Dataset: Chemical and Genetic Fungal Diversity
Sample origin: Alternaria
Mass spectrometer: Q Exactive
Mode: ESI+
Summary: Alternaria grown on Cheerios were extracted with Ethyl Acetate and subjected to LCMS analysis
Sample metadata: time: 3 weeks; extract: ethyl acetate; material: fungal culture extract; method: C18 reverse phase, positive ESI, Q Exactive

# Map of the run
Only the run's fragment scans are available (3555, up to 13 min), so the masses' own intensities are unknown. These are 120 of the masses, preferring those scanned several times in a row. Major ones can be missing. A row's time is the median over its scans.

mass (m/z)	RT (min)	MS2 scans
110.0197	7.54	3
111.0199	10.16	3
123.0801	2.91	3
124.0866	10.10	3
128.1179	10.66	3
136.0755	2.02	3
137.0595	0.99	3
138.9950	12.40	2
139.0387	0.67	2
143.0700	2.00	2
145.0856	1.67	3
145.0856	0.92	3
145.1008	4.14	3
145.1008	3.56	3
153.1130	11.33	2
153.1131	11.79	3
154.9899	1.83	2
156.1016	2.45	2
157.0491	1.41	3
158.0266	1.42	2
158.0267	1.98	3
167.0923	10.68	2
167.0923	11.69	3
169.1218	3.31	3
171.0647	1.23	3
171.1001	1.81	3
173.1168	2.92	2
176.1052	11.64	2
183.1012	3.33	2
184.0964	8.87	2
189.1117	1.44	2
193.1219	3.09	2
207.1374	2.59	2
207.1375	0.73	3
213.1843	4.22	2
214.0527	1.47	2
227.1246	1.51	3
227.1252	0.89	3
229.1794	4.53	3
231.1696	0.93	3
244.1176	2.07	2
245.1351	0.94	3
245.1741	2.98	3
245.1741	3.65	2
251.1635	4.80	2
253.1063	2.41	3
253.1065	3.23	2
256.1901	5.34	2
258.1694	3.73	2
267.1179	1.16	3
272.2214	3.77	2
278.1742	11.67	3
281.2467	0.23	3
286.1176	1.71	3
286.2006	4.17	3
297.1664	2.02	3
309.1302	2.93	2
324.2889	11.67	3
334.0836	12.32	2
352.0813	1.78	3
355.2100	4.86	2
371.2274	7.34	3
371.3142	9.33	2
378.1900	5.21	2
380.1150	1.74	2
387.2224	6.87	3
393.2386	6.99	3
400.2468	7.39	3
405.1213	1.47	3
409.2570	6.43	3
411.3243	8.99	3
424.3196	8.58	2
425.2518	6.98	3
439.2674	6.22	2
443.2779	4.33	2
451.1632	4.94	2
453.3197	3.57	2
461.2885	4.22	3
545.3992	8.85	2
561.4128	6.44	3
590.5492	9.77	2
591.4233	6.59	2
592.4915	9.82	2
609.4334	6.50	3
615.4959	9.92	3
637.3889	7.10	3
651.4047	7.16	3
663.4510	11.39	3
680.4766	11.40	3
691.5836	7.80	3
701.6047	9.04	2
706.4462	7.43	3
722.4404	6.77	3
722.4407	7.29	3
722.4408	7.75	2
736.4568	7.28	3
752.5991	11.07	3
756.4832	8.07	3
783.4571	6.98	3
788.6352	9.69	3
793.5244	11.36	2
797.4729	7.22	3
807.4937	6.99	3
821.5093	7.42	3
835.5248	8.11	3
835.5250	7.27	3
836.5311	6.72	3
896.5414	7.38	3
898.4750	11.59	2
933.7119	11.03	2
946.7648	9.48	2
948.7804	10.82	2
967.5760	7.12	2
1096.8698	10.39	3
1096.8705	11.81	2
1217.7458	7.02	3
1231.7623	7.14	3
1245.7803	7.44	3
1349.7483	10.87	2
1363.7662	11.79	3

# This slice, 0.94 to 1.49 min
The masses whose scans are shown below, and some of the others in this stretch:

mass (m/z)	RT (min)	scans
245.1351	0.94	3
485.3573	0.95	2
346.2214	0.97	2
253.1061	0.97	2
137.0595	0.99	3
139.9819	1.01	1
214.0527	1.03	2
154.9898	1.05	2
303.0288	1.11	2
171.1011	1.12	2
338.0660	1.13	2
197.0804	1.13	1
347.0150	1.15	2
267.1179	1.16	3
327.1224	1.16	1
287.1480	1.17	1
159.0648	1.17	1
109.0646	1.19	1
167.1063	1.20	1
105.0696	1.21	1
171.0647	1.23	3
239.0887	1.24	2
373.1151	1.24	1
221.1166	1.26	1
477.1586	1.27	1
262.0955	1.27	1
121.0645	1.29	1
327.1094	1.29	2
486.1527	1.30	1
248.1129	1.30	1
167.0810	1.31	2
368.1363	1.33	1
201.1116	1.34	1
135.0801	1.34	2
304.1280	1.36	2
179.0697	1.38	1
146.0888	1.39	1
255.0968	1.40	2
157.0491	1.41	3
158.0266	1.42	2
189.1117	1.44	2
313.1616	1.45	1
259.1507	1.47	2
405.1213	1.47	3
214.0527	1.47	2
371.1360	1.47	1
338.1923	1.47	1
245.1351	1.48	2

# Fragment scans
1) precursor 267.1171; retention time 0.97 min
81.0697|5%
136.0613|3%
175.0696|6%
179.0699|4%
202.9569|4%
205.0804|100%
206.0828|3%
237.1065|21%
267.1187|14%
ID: C8H16N6NaO3+; most likely C8H16N6O3 as [M+Na]+. No structure assigned.
Annotated peaks:
- 205.0804 = C6H10N6NaO+ loss of C2H6O2
- 237.1065 = C7H14N6NaO2+ loss of CH2O
- 267.1187 = C8H16N6NaO3+ precursor
Chance of each structure for C8H16N6O3 [M+Na]+:
- COCN(COC)c1nc(N)nc(NCO)n1, p=47%
- COCNc1nc(NCO)nc(NCOC)n1, p=10%
- COCNc1nc(N)nc(N(CO)COC)n1, p=5%
- none of these, p=38%

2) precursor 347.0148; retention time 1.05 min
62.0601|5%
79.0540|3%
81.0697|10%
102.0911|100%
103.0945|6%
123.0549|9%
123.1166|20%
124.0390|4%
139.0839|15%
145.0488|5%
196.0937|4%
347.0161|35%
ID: Formula candidates: C13H17BrClN2O2+, score 0.09. By mass alone: 123.1166 C9H15+, 123.0549 C6H7N2O+, 102.0911 C5H12NO+, 81.0697 C6H9+, 62.0601 C2H8NO+.

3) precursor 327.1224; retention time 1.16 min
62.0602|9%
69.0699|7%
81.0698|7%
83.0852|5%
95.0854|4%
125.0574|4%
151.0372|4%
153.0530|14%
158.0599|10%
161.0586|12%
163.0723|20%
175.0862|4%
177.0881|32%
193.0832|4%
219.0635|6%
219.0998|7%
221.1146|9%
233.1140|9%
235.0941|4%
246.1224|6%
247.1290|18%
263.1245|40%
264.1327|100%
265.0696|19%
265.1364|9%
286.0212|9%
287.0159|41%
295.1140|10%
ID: By mass alone: 81.0698 C6H9+, 69.0699 C5H9+, 62.0602 C2H8NO+.

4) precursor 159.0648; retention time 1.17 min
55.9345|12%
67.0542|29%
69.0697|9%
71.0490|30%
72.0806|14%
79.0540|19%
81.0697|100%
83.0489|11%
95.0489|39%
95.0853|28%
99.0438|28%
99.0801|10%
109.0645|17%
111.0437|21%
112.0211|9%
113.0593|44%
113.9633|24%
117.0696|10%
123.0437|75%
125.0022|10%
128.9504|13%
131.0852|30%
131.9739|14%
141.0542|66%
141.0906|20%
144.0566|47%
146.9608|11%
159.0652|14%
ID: Composition C7H11O4+; not identified further.
Annotated peaks:
- 67.0542 = C5H7+ loss of C2H4O4
- 69.0697 = C5H9+ loss of C2H2O4
- 71.0490 = C4H7O+ loss of C3H4O3
- 79.0540 = C6H7+ loss of CH4O4
- 81.0697 = C6H9+ loss of CH2O4
- 83.0489 = C5H7O+ loss of C2H4O3
- 95.0489 = C6H7O+ loss of CH2O2 + H2O
- 99.0438 = C5H7O2+ loss of C2H4O2
- 111.0437 = C6H7O2+ loss of CH4O2
- 113.0593 = C6H9O2+ loss of CH2O2
- 123.0437 = C7H7O2+ loss of 2 H2O
- 141.0542 = C7H9O3+ loss of H2O
- 159.0652 = C7H11O4+ precursor

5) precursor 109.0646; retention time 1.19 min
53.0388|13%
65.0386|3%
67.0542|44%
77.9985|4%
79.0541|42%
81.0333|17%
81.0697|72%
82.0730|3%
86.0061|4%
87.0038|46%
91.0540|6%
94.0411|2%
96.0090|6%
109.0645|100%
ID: Composition C7H9O+; not identified further.
Annotated peaks:
- 53.0388 = C4H5+ loss of C3H4O
- 65.0386 = C5H5+ loss of C2H4O
- 67.0542 = C5H7+ loss of C2H2O
- 79.0541 = C6H7+ loss of CH2O
- 81.0333 = C5H5O+ loss of C2H4
- 81.0697 = C6H9+ loss of CO
- 91.0540 = C7H7+ loss of H2O
- 109.0645 = C7H9O+ precursor

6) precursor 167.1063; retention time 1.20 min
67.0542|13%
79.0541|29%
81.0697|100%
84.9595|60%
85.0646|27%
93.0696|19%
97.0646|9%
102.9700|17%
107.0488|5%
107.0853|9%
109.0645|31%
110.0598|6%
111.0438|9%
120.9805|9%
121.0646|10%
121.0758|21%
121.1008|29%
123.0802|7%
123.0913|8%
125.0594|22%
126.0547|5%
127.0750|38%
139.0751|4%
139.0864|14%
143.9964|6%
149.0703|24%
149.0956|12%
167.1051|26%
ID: Composition C10H15O2+; not identified further.
Annotated peaks:
- 67.0542 = C5H7+ loss of C5H8O2
- 79.0541 = C6H7+ loss of C4H8O2
- 81.0697 = C6H9+ loss of C4H6O2
- 85.0646 = C5H9O+ loss of C5H6O
- 93.0696 = C7H9+ loss of C3H6O2
- 97.0646 = C6H9O+ loss of C4H6O
- 107.0488 = C7H7O+ loss of C3H8O
- 107.0853 = C8H11+ loss of C2H4O2
- 109.0645 = C7H9O+ loss of C3H6O
- 111.0438 = C6H7O2+ loss of C4H8
- 121.0646 = C8H9O+ loss of C2H6O
- 123.0802 = C8H11O+ loss of C2H4O
- 125.0594 = C7H9O2+ loss of C3H6
- 127.0750 = C7H11O2+ loss of C3H4
- 139.0751 = C8H11O2+ loss of C2H4
- 149.0956 = C10H13O+ loss of H2O
- 167.1051 = C10H15O2+ precursor
Chance of each structure for C10H14O2 [M+H]+:
- Nepetalactone, CC1=COC(=O)C2C(C)CCC12, p=20%
- Oxocamphor, CC1(C)C2CCC1(C=O)C(=O)C2, p=6%
- 1,4-Epidioxy-p-mentha-2,8-diene, C=C(C)C12C=CC(C)(CC1)OO2, p=4%
- 4-(4-methylpent-3-enyl)-2H-furan-5-one, CC(C)=CCCC1=CCOC1=O, p=3%
- none of these, p=67%

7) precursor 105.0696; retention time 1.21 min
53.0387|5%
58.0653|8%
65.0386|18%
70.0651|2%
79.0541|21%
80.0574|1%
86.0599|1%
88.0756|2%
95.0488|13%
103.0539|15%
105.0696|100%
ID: Composition C8H9+; not identified further.
Annotated peaks:
- 53.0387 = C4H5+ loss of C4H4
- 65.0386 = C5H5+ loss of C3H4
- 79.0541 = C6H7+ loss of C2H2
- 105.0696 = C8H9+ precursor

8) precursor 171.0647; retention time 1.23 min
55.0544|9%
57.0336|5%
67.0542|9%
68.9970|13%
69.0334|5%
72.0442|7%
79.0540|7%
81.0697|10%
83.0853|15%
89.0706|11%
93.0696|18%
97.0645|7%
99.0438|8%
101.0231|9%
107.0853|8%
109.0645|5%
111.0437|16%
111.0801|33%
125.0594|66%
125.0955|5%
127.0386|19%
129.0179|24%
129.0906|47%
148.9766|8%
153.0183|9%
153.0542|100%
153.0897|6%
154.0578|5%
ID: C8H11O4+; most likely C8H10O4 as [M+H]+. No structure assigned.
Annotated peaks:
- 55.0544 = C4H7+ loss of C4H4O4
- 57.0336 = C3H5O+ loss of C5H6O3
- 67.0542 = C5H7+ loss of C3H4O4
- 68.9970 = C3HO2+ loss of C5H10O2
- 69.0334 = C4H5O+ loss of C4H6O3
- 79.0540 = C6H7+ loss of C2H4O4
- 81.0697 = C6H9+ loss of C2H2O4
- 83.0853 = C6H11+ loss of C2O4
- 93.0696 = C7H9+ loss of CH2O4
- 97.0645 = C6H9O+ loss of C2H2O3
- 99.0438 = C5H7O2+ loss of C3H4O2
- 101.0231 = C4H5O3+ loss of C4H6O
- 109.0645 = C7H9O+ loss of CH2O3
- 111.0437 = C6H7O2+ loss of C2H4O2
- 125.0594 = C7H9O2+ loss of CH2O2
- 127.0386 = C6H7O3+ loss of C2H4O
- 129.0179 = C5H5O4+ loss of C3H6
- 153.0542 = C8H9O3+ loss of H2O

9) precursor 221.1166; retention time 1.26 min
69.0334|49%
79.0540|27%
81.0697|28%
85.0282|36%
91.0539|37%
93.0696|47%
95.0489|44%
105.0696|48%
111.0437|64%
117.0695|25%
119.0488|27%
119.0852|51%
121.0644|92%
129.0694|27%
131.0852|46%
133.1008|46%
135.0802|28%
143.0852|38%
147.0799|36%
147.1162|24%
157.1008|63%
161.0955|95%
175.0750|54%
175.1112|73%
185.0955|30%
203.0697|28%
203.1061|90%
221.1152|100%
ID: C13H17O3+; most likely C13H16O3 as [M+H]+. No structure assigned.
Annotated peaks:
- 69.0334 = C4H5O+ loss of C9H12O2
- 79.0540 = C6H7+ loss of C7H10O3
- 81.0697 = C6H9+ loss of C7H8O3
- 85.0282 = C4H5O2+ loss of C9H12O
- 91.0539 = C7H7+ loss of C6H10O3
- 93.0696 = C7H9+ loss of C6H8O3
- 95.0489 = C6H7O+ loss of C7H10O2
- 105.0696 = C8H9+ loss of C5H8O3
- 111.0437 = C6H7O2+ loss of C7H10O
- 117.0695 = C9H9+ loss of C4H8O3
- 119.0488 = C8H7O+ loss of C5H10O2
- 119.0852 = C9H11+ loss of C4H6O3
- 121.0644 = C8H9O+ loss of C5H8O2
- 129.0694 = C10H9+ loss of C3H8O3
- 131.0852 = C10H11+ loss of C3H6O3
- 133.1008 = C10H13+ loss of C3H4O3
- 135.0802 = C9H11O+ loss of C4H6O2
- 143.0852 = C11H11+ loss of C2H6O3
- 147.0799 = C10H11O+ loss of C3H6O2
- 147.1162 = C11H15+ loss of C2H2O3
- 157.1008 = C12H13+ loss of CH2O2 + H2O
- 161.0955 = C11H13O+ loss of C2H4O2
- 175.0750 = C11H11O2+ loss of C2H6O
- 175.1112 = C12H15O+ loss of CH2O2
- 185.0955 = C13H13O+ loss of 2 H2O
- 203.1061 = C13H15O2+ loss of H2O
- 221.1152 = C13H17O3+ precursor

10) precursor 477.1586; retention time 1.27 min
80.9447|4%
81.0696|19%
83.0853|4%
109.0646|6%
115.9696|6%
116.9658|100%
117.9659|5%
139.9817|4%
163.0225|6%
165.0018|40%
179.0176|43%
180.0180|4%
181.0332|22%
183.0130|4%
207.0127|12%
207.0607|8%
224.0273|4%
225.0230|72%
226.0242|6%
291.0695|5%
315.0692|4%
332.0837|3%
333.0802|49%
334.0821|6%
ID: By mass alone: 109.0646 C7H9O+, 81.0696 C6H9+.

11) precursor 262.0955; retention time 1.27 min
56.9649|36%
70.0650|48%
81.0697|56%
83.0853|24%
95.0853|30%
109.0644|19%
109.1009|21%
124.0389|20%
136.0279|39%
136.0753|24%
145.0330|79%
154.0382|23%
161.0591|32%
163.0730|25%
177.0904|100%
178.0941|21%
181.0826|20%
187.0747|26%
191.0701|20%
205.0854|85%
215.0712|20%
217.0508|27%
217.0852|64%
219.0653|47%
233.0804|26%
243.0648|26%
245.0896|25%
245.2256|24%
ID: By mass alone: 136.0753 C8H10NO+, 124.0389 C6H6NO2+, 109.1009 C8H13+, 109.0644 C7H9O+, 95.0853 C7H11+, 83.0853 C6H11+, 81.0697 C6H9+, 70.0650 C4H8N+. Possible markers: 136.0753 (tyrosine immonium), 70.0650 (proline immonium).

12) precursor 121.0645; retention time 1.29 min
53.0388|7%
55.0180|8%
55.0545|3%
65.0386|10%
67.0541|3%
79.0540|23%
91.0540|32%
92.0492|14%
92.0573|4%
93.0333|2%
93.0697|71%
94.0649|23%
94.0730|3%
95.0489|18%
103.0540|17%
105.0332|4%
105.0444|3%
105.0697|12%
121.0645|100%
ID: Composition C8H9O+; not identified further. Class: Benzene and substituted derivatives.
Annotated peaks:
- 53.0388 = C4H5+ loss of C4H4O
- 55.0180 = C3H3O+ loss of C5H6
- 65.0386 = C5H5+ loss of C3H4O
- 67.0541 = C5H7+ loss of C3H2O
- 79.0540 = C6H7+ loss of C2H2O
- 91.0540 = C7H7+ loss of CH2O
- 93.0697 = C7H9+ loss of CO
- 95.0489 = C6H7O+ loss of C2H2
- 103.0540 = C8H7+ loss of H2O
- 105.0332 = C7H5O+ loss of CH4
- 121.0645 = C8H9O+ precursor

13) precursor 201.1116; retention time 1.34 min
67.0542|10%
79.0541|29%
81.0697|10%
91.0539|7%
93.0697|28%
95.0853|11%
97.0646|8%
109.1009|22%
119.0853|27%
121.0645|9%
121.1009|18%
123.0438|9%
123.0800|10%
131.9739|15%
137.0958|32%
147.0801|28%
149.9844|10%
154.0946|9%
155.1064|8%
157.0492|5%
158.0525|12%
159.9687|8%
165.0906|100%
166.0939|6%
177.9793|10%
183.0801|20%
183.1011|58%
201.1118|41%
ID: Composition C10H17O4+; not identified further.
Annotated peaks:
- 67.0542 = C5H7+ loss of C5H10O4
- 79.0541 = C6H7+ loss of C4H10O4
- 81.0697 = C6H9+ loss of C4H8O4
- 91.0539 = C7H7+
- 93.0697 = C7H9+ loss of C3H8O4
- 95.0853 = C7H11+ loss of C3H6O4
- 97.0646 = C6H9O+ loss of C4H8O3
- 109.1009 = C8H13+ loss of C2H4O4
- 119.0853 = C9H11+
- 121.0645 = C8H9O+
- 123.0438 = C7H7O2+
- 123.0800 = C8H11O+ loss of C2H6O3
- 137.0958 = C9H13O+ loss of CH2O2 + H2O
- 147.0801 = C10H11O+ loss of 3 H2O
- 155.1064 = C9H15O2+ loss of CH2O2
- 157.0492 = C7H9O4+ loss of C3H8
- 165.0906 = C10H13O2+ loss of 2 H2O
- 183.1011 = C10H15O3+ loss of H2O
- 201.1118 = C10H17O4+ precursor

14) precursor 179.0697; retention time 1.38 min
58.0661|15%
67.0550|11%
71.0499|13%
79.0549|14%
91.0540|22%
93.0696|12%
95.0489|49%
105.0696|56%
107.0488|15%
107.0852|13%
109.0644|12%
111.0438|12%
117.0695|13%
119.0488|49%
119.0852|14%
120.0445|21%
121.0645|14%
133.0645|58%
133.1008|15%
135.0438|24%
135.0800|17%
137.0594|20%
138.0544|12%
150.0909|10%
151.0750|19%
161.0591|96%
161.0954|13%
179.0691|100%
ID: C10H11O3+; most likely C10H10O3 as [M+H]+. No structure assigned.
Annotated peaks:
- 67.0550 = C5H7+ loss of C5H4O3
- 71.0499 = C4H7O+ loss of C6H4O2
- 79.0549 = C6H7+ loss of C4H4O3
- 91.0540 = C7H7+ loss of C3H4O3
- 93.0696 = C7H9+ loss of C3H2O3
- 95.0489 = C6H7O+ loss of C4H4O2
- 105.0696 = C8H9+ loss of C2H2O3
- 107.0488 = C7H7O+ loss of C3H4O2
- 107.0852 = C8H11+ loss of C2O3
- 109.0644 = C7H9O+ loss of C3H2O2
- 111.0438 = C6H7O2+ loss of C4H4O
- 117.0695 = C9H9+ loss of CH2O3
- 119.0488 = C8H7O+ loss of C2H4O2
- 121.0645 = C8H9O+ loss of C2H2O2
- 133.0645 = C9H9O+ loss of CH2O2
- 135.0438 = C8H7O2+ loss of C2H4O
- 135.0800 = C9H11O+ loss of CO2
- 137.0594 = C8H9O2+ loss of C2H2O
- 151.0750 = C9H11O2+ loss of CO
- 161.0591 = C10H9O2+ loss of H2O
- 179.0691 = C10H11O3+ precursor

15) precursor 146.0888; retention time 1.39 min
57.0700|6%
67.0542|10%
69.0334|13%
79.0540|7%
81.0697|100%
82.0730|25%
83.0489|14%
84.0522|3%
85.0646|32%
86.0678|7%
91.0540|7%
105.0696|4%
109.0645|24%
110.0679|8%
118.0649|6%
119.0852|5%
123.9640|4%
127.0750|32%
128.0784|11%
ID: C7H13O3+; most likely C7H12O3 as [M+H]+. No structure assigned. The selected precursor is its M+1 isotope peak.

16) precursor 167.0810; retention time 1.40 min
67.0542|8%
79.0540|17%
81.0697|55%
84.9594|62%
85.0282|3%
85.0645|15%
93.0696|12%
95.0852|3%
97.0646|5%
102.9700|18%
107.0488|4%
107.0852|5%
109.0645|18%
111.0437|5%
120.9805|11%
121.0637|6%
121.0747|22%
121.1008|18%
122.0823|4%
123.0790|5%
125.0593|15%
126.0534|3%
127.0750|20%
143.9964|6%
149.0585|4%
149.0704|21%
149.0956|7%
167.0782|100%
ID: Precursor loses H2O to 149.0704, CH2O2 to 121.0747. By mass alone: 125.0593 C7H9O2+, 111.0437 C6H7O2+, 109.0645 C7H9O+, 107.0488 C7H7O+, 97.0646 C6H9O+, 93.0696 C7H9+, 85.0645 C5H9O+, 81.0697 C6H9+, 79.0540 C6H7+, 67.0542 C5H7+.

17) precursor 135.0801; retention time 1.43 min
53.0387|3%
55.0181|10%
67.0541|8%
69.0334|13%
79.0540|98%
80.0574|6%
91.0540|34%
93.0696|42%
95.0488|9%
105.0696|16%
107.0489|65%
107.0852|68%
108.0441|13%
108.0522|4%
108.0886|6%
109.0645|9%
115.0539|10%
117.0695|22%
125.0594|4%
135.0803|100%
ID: Composition C9H11O+; not identified further.
Annotated peaks:
- 55.0181 = C3H3O+ loss of C6H8
- 67.0541 = C5H7+ loss of C4H4O
- 69.0334 = C4H5O+ loss of C5H6
- 79.0540 = C6H7+ loss of C3H4O
- 91.0540 = C7H7+ loss of C2H4O
- 93.0696 = C7H9+ loss of C2H2O
- 95.0488 = C6H7O+ loss of C3H4
- 105.0696 = C8H9+ loss of CH2O
- 107.0489 = C7H7O+ loss of C2H4
- 107.0852 = C8H11+ loss of CO
- 109.0645 = C7H9O+ loss of C2H2
- 117.0695 = C9H9+ loss of H2O
- 135.0803 = C9H11O+ precursor

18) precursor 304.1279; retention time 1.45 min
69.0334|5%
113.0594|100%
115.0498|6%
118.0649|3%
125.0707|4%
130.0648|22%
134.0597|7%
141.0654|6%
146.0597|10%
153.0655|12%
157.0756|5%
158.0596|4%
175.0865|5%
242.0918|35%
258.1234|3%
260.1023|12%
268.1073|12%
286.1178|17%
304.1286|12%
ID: Tentatively CC(O)C1NC(=O)C2CC3(O)c4ccccc4NC3N2C1=O or a related isomer (C15H17N3O4, [M+H]+).
Annotated peaks:
- 69.0334 = C4H5O+
- 113.0594 = C6H9O2+ loss of C9H9N3O2
- 115.0498 = C4H7N2O2+ loss of C11H11NO2
- 130.0648 = C9H8N+ loss of C6H10N2O4
- 134.0597 = C8H8NO+ loss of C7H10N2O3
- 141.0654 = C6H9N2O2+ loss of C9H9NO2
- 146.0597 = C9H8NO+ loss of C6H10N2O3
- 153.0655 = C7H9N2O2+ loss of C8H9NO2
- 157.0756 = C10H9N2+ loss of C5H9NO4
- 175.0865 = C10H11N2O+ loss of C5H7NO3
- 242.0918 = C13H12N3O2+ loss of C2H6O2
- 260.1023 = C13H14N3O3+ loss of C2H4O
- 268.1073 = C15H14N3O2+ loss of 2 H2O
- 286.1178 = C15H16N3O3+ loss of H2O
- 304.1286 = C15H18N3O4+ precursor
Chance of each structure for C15H17N3O4 [M+H]+:
- CC(O)C1NC(=O)C2CC3(O)c4ccccc4NC3N2C1=O, p=36%
- none of these, p=64%

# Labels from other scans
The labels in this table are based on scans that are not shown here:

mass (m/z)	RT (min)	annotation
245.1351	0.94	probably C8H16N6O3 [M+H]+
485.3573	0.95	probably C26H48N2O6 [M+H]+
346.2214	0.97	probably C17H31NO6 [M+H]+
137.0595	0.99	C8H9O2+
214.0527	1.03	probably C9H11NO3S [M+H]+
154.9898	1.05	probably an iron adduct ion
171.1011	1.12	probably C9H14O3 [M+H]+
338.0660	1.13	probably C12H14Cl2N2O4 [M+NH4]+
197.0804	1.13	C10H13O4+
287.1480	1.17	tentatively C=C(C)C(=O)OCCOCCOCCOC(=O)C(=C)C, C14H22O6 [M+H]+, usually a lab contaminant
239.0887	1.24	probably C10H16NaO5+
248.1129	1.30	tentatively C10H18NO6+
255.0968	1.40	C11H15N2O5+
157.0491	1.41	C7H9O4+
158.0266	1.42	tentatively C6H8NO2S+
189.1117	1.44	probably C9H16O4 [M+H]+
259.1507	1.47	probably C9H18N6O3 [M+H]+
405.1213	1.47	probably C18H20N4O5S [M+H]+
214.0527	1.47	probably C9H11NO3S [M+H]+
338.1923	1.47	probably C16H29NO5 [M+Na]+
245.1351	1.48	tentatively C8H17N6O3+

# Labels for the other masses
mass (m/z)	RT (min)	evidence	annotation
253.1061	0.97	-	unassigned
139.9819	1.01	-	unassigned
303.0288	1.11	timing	probably [M+H-H2O]+ of the molecule that gives 338.0660 (C12H14Cl2N2O4)
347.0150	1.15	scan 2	unassigned
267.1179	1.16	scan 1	probably C8H16N6O3 [M+Na]+
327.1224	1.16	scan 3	unassigned
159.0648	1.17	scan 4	C7H11O4+
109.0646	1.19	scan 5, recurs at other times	C7H9O+ (perhaps background, or a peak's tail)
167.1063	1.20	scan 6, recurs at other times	C10H15O2+ (perhaps background, or a peak's tail)
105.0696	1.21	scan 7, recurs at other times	C8H9+ (perhaps background, or a peak's tail)
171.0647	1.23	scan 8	probably C8H10O4 [M+H]+
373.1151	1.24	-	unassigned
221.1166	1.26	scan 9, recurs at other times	probably C13H16O3 [M+H]+ (perhaps background, or a peak's tail)
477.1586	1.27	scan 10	unassigned
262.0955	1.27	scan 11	unassigned
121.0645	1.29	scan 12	C8H9O+
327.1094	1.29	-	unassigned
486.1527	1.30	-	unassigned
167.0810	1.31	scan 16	unassigned
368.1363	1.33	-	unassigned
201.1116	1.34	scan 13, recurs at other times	C10H17O4+ (perhaps background, or a peak's tail)
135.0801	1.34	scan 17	C9H11O+
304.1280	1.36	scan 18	tentatively CC(O)C1NC(=O)C2CC3(O)c4ccccc4NC3N2C1=O or an isomer, C15H17N3O4 [M+H]+
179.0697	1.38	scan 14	probably C10H10O3 [M+H]+
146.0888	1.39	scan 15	perhaps an isotope peak of C7H13O3+
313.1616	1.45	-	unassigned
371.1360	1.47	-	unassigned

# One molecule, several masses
- At 1.13 min, 2 masses probably come from one molecule, C12H14Cl2N2O4: 338.0660 [M+NH4]+ and 303.0288 [M+H-H2O]+.